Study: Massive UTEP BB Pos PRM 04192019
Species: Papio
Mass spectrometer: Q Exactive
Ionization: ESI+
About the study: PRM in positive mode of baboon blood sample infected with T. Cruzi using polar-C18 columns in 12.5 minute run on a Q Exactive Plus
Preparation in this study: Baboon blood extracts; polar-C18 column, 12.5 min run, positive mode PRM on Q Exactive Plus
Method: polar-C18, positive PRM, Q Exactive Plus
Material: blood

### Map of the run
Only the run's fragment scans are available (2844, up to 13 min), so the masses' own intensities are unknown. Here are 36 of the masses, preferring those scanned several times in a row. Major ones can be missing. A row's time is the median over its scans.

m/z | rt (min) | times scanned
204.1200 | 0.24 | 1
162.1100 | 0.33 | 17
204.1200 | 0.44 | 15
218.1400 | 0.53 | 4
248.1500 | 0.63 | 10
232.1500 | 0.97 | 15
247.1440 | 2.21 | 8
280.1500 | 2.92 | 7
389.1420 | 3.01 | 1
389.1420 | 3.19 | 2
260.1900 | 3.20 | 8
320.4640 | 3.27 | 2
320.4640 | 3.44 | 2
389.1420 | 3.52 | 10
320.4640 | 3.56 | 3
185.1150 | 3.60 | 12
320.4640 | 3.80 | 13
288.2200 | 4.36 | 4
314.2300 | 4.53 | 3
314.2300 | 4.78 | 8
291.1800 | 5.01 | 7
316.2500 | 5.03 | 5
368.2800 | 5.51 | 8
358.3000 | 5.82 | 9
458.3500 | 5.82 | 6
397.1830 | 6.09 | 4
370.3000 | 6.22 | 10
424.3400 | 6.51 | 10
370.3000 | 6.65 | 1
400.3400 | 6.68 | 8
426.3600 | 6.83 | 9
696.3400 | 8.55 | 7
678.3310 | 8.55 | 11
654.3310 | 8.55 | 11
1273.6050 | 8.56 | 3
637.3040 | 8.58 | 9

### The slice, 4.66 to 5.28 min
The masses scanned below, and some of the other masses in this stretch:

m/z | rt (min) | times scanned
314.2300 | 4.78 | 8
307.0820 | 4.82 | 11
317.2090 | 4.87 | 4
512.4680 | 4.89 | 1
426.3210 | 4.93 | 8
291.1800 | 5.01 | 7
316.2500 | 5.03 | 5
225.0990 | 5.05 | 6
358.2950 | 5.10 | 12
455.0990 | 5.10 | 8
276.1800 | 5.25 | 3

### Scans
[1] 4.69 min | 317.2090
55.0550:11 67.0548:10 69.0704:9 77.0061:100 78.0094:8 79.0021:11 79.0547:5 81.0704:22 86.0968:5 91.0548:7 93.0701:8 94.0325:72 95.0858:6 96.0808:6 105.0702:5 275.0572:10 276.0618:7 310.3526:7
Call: The ion is C20H29O3+. This scan alone may not settle the call. Some main peaks are unassigned, so the spectrum may be mixed.

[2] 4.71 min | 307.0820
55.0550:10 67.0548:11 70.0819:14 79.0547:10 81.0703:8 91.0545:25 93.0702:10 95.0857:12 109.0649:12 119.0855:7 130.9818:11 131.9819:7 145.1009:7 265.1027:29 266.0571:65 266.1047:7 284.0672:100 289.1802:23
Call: Ion formula probably C16H11N4O3+. The call may need more than this one scan.

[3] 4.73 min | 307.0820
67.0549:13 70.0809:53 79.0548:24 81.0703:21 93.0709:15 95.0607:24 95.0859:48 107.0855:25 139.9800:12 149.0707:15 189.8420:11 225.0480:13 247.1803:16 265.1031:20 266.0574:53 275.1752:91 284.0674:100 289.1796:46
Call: Low-mass fragments fit 95.0859 C7H11+, 95.0607 C5H7N2+, 93.0709 C7H9+, 81.0703 C6H9+, 79.0548 C6H7+, 67.0549 C5H7+.

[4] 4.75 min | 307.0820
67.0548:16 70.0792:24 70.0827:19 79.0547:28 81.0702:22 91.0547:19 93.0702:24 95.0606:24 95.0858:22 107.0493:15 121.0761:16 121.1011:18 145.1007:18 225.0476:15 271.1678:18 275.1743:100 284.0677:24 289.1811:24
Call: Ion formula probably C16H11N4O3+. The call may need more than this one scan.

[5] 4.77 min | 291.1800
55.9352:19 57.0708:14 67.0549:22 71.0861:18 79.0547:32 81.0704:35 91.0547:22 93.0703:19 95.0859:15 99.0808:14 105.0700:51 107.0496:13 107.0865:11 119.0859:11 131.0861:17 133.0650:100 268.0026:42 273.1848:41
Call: C14H27O6+; most likely C14H26O6 as [M+H]+. No structure assigned. This scan alone may not settle the call. Estimated probability 0.79.
Possible structures for C14H26O6 [M+H]+ (probability): 6-[2-(2-butoxyethoxy)ethoxy]-6-oxohexanoic acid, CCCCOCCOCCOC(=O)CCCCC(=O)O 33% | something else 67%
Peak formulas, by exact mass: 133.0650 C9H9O+ | 131.0861 C10H11+ | 119.0859 C9H11+ | 107.0865 C8H11+ | 107.0496 C7H7O+ | 105.0700 C8H9+ | 99.0808 C6H11O+ | 95.0859 C7H11+ | 93.0703 C7H9+ | 91.0547 C7H7+ | 81.0704 C6H9+ | 79.0547 C6H7+ | 71.0861 C5H11+ | 67.0549 C5H7+ | 57.0708 C4H9+

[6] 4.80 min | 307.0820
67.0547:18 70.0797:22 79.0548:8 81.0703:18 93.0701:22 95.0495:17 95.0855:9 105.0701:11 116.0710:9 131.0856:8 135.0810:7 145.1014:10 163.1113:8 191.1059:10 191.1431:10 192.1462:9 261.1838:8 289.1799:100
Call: Ion formula probably C15H15O7+. The call may need more than this one scan.

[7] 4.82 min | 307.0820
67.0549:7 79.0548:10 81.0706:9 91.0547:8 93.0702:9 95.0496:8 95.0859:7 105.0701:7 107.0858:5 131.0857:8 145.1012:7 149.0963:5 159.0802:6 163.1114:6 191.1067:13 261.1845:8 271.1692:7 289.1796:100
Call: Low-mass fragments fit 131.0857 C10H11+, 107.0858 C8H11+, 105.0701 C8H9+, 95.0859 C7H11+, 93.0702 C7H9+, 91.0547 C7H7+, 81.0706 C6H9+, 79.0548 C6H7+, 67.0549 C5H7+.

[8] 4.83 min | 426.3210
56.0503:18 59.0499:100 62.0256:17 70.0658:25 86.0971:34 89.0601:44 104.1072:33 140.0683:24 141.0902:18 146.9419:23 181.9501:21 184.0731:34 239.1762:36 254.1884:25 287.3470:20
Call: Low-mass fragments fit 104.1072 C5H14NO+, 89.0601 C4H9O2+, 86.0971 C5H12N+, 70.0658 C4H8N+, 59.0499 C3H7O+, 56.0503 C3H6N+. Possible markers: 104.1072 (choline), 89.0601 (polyethylene glycol unit), 70.0658 (proline immonium).

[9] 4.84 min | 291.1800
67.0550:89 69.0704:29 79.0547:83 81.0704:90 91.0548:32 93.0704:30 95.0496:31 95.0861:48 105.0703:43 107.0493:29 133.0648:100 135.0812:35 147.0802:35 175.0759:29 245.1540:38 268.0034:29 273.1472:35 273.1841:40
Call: Ion formula probably C14H27O6+. Estimated probability 0.65.
Peak formulas, by exact mass: 175.0759 C11H11O2+ | 147.0802 C10H11O+ | 135.0812 C9H11O+ | 133.0648 C9H9O+ | 107.0493 C7H7O+ | 105.0703 C8H9+ | 95.0861 C7H11+ | 95.0496 C6H7O+ | 93.0704 C7H9+ | 91.0548 C7H7+ | 81.0704 C6H9+ | 79.0547 C6H7+ | 69.0704 C5H9+ | 67.0550 C5H7+

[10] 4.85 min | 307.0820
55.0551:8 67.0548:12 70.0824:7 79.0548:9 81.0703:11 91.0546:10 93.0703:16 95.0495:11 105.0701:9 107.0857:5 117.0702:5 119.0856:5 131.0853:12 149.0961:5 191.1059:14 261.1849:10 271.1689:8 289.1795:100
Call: Ion formula probably C15H15O7+. The call may need more than this one scan.

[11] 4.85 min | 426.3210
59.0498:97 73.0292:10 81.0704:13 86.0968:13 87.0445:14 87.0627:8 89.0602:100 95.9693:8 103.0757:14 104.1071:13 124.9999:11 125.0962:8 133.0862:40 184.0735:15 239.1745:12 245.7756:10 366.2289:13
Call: Ion formula probably C24H44NO5+. Estimated probability 0.70.
Peak formulas, by exact mass: 125.0962 C8H13O+ | 104.1071 C5H14NO+ | 103.0757 C5H11O2+ | 87.0445 C4H7O2+ | 86.0968 C5H12N+ | 81.0704 C6H9+ | 73.0292 C3H5O2+ | 59.0498 C3H7O+

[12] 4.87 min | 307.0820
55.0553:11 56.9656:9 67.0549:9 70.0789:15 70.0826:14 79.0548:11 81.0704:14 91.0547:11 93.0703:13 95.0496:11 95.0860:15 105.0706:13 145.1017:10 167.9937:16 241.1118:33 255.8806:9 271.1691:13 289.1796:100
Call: Ion formula probably C16H11N4O3+. The call may need more than this one scan.

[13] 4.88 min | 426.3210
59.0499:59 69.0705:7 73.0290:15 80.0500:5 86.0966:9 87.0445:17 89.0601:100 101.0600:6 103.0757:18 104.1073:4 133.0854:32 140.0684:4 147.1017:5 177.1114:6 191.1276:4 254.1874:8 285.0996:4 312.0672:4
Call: Ion formula probably C24H44NO5+. Estimated probability 0.70.
Peak formulas, by exact mass: 191.1276 C9H19O4+ | 147.1017 C7H15O3+ | 104.1073 C5H14NO+ | 103.0757 C5H11O2+ | 101.0600 C5H9O2+ | 87.0445 C4H7O2+ | 86.0966 C5H12N+ | 80.0500 C5H6N+ | 73.0290 C3H5O2+ | 69.0705 C5H9+ | 59.0499 C3H7O+

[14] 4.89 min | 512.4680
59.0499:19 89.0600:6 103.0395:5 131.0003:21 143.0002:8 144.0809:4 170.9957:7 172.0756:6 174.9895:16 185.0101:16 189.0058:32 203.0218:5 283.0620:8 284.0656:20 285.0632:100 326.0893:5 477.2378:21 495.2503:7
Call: Low-mass fragments fit 103.0395 C4H7O3+, 89.0600 C4H9O2+, 59.0499 C3H7O+.

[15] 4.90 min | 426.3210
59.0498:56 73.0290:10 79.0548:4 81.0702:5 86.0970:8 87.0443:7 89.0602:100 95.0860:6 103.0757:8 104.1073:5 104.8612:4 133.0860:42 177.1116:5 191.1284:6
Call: Ion formula probably C24H44NO5+. Estimated probability 0.70.
Peak formulas, by exact mass: 191.1284 C9H19O4+ | 104.1073 C5H14NO+ | 103.0757 C5H11O2+ | 95.0860 C7H11+ | 87.0443 C4H7O2+ | 86.0970 C5H12N+ | 81.0702 C6H9+ | 79.0548 C6H7+ | 73.0290 C3H5O2+ | 59.0498 C3H7O+

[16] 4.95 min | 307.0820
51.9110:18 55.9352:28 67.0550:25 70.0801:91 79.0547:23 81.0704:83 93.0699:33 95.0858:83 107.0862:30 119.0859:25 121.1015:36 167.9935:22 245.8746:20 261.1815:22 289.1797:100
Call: Low-mass fragments fit 121.1015 C9H13+, 119.0859 C9H11+, 107.0862 C8H11+, 95.0858 C7H11+, 93.0699 C7H9+, 81.0704 C6H9+, 79.0547 C6H7+, 67.0550 C5H7+.

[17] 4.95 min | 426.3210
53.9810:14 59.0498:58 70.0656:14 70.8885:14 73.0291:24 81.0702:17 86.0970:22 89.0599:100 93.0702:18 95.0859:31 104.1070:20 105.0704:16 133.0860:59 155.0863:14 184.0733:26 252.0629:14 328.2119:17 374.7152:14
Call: Ion formula probably C24H44NO5+. Estimated probability 0.64.
Peak formulas, by exact mass: 328.2119 C17H30NO5+ (C7H14 lost) | 155.0863 C12H11+ | 105.0704 C8H9+ | 104.1070 C5H14NO+ | 95.0859 C7H11+ | 93.0702 C7H9+ | 86.0970 C5H12N+ | 81.0702 C6H9+ | 73.0291 C3H5O2+ | 70.0656 C4H8N+ | 59.0498 C3H7O+

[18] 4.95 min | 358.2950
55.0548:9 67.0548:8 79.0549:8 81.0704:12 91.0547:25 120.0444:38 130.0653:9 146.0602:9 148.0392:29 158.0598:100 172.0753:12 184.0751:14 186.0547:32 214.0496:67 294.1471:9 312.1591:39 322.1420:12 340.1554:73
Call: Ion formula probably C20H40NO4+. This scan alone may not settle the call.

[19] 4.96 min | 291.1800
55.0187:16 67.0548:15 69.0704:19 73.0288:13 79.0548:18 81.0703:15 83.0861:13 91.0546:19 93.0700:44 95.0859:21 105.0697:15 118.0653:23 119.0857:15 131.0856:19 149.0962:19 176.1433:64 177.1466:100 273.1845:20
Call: C14H27O6+; most likely C14H26O6 as [M+H]+. No structure assigned. This scan alone may not settle the call. Estimated probability 0.83.
Peak formulas, by exact mass: 149.0962 C10H13O+ | 131.0856 C10H11+ | 119.0857 C9H11+ | 105.0697 C8H9+ | 95.0859 C7H11+ | 93.0700 C7H9+ | 91.0546 C7H7+ | 83.0861 C6H11+ | 81.0703 C6H9+ | 79.0548 C6H7+ | 73.0288 C3H5O2+ | 69.0704 C5H9+ | 67.0548 C5H7+ | 55.0187 C3H3O+

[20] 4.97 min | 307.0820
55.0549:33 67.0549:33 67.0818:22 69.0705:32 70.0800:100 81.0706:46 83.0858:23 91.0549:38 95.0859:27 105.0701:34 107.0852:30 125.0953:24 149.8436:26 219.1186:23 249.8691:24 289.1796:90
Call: Ion formula probably C16H11N4O3+. The call may need more than this one scan.

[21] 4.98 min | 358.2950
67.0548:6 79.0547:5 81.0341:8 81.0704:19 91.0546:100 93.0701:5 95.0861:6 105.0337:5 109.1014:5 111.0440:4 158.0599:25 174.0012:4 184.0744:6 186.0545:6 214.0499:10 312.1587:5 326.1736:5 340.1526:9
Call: Ion formula probably C20H40NO4+. This scan alone may not settle the call. Estimated probability 0.71.
Peak formulas, by exact mass: 111.0440 C6H7O2+ | 109.1014 C8H13+ | 105.0337 C7H5O+ | 95.0861 C7H11+ | 93.0701 C7H9+ | 91.0546 C7H7+ | 81.0704 C6H9+ | 81.0341 C5H5O+ | 79.0547 C6H7+ | 67.0548 C5H7+

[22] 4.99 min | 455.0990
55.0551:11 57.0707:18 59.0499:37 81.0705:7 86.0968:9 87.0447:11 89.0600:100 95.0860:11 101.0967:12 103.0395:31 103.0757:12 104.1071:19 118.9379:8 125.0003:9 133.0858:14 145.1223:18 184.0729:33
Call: Low-mass fragments fit 104.1071 C5H14NO+, 103.0395 C4H7O3+, 95.0860 C7H11+, 89.0600 C4H9O2+, 87.0447 C4H7O2+, 86.0968 C5H12N+, 81.0705 C6H9+, 59.0499 C3H7O+, 57.0707 C4H9+, 55.0551 C4H7+. Possible markers: 104.1071 (choline), 89.0600 (polyethylene glycol unit).

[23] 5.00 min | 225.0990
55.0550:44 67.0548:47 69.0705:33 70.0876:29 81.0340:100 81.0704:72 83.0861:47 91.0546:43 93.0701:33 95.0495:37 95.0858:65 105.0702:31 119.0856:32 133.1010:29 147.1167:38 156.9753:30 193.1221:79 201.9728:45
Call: Low-mass fragments fit 119.0856 C9H11+, 105.0702 C8H9+, 95.0858 C7H11+, 93.0701 C7H9+, 91.0546 C7H7+, 83.0861 C6H11+, 81.0704 C6H9+, 69.0705 C5H9+, 67.0548 C5H7+, 55.0550 C4H7+. Possible markers: 91.0546 (benzyl or tropylium).

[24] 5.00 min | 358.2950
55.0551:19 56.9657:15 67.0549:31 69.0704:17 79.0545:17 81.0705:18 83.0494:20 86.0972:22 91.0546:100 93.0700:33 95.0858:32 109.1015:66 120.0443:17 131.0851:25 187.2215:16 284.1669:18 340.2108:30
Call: Ion formula probably C20H40NO4+. Estimated probability 0.81.
Peak formulas, by exact mass: 131.0851 C10H11+ | 109.1015 C8H13+ | 95.0858 C7H11+ | 93.0700 C7H9+ | 91.0546 C7H7+ | 83.0494 C5H7O+ | 81.0705 C6H9+ | 79.0545 C6H7+ | 69.0704 C5H9+ | 67.0549 C5H7+ | 55.0551 C4H7+

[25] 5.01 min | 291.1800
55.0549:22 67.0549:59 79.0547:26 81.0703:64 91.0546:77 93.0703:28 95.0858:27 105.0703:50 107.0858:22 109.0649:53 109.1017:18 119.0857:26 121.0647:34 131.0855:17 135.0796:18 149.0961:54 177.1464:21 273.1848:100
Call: Ion formula probably C14H27O6+. Estimated probability 0.53.
Peak formulas, by exact mass: 149.0961 C10H13O+ | 135.0796 C9H11O+ | 131.0855 C10H11+ | 121.0647 C8H9O+ | 119.0857 C9H11+ | 109.1017 C8H13+ | 109.0649 C7H9O+ | 107.0858 C8H11+ | 105.0703 C8H9+ | 95.0858 C7H11+ | 93.0703 C7H9+ | 91.0546 C7H7+ | 81.0703 C6H9+ | 79.0547 C6H7+ | 67.0549 C5H7+ | 55.0549 C4H7+

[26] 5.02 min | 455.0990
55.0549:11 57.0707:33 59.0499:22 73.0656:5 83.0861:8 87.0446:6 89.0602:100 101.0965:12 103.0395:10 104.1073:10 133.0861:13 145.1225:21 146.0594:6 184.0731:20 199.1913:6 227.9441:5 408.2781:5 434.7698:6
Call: Low-mass fragments fit 104.1073 C5H14NO+, 103.0395 C4H7O3+, 89.0602 C4H9O2+, 87.0446 C4H7O2+, 83.0861 C6H11+, 59.0499 C3H7O+, 57.0707 C4H9+, 55.0549 C4H7+. Possible markers: 89.0602 (polyethylene glycol unit).

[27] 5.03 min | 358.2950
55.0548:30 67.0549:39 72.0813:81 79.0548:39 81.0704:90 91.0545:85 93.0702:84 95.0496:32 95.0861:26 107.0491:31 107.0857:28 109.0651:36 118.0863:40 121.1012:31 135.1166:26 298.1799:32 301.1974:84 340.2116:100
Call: Ion formula probably C20H40NO4+. This scan alone may not settle the call. Estimated probability 0.79.
Peak formulas, by exact mass: 135.1166 C10H15+ | 121.1012 C9H13+ | 109.0651 C7H9O+ | 107.0857 C8H11+ | 107.0491 C7H7O+ | 95.0861 C7H11+ | 95.0496 C6H7O+ | 93.0702 C7H9+ | 91.0545 C7H7+ | 81.0704 C6H9+ | 79.0548 C6H7+ | 67.0549 C5H7+ | 55.0548 C4H7+

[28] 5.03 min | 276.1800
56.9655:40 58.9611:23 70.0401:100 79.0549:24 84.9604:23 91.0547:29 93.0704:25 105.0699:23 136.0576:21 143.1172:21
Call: The ion is C13H26NO5+. This scan alone may not settle the call. Estimated probability 0.96.
Peak formulas, by exact mass: 105.0699 C8H9+ | 93.0704 C7H9+ | 91.0547 C7H7+ | 79.0549 C6H7+

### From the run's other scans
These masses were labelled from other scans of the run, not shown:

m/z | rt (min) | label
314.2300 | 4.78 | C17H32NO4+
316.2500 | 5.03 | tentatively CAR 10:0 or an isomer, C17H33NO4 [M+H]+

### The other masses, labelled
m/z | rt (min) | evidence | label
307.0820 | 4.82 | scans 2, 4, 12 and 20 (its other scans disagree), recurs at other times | tentatively C16H11N4O3+ (perhaps background, or a peak's tail)
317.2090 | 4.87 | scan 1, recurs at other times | probably C20H29O3+ (the spectrum may be mixed) (perhaps background, or a peak's tail)
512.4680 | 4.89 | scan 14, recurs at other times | no label (perhaps background, or a peak's tail)
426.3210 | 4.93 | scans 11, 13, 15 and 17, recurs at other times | tentatively C24H44NO5+ (perhaps background, or a peak's tail)
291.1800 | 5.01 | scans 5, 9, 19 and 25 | probably C14H26O6 [M+H]+
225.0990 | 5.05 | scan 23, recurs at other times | no label (perhaps background, or a peak's tail)
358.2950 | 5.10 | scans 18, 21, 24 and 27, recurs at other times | tentatively C20H40NO4+ (perhaps background, or a peak's tail)
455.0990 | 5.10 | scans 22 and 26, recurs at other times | no label (perhaps background, or a peak's tail)
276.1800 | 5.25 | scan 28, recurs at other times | probably C13H26NO5+ (perhaps background, or a peak's tail)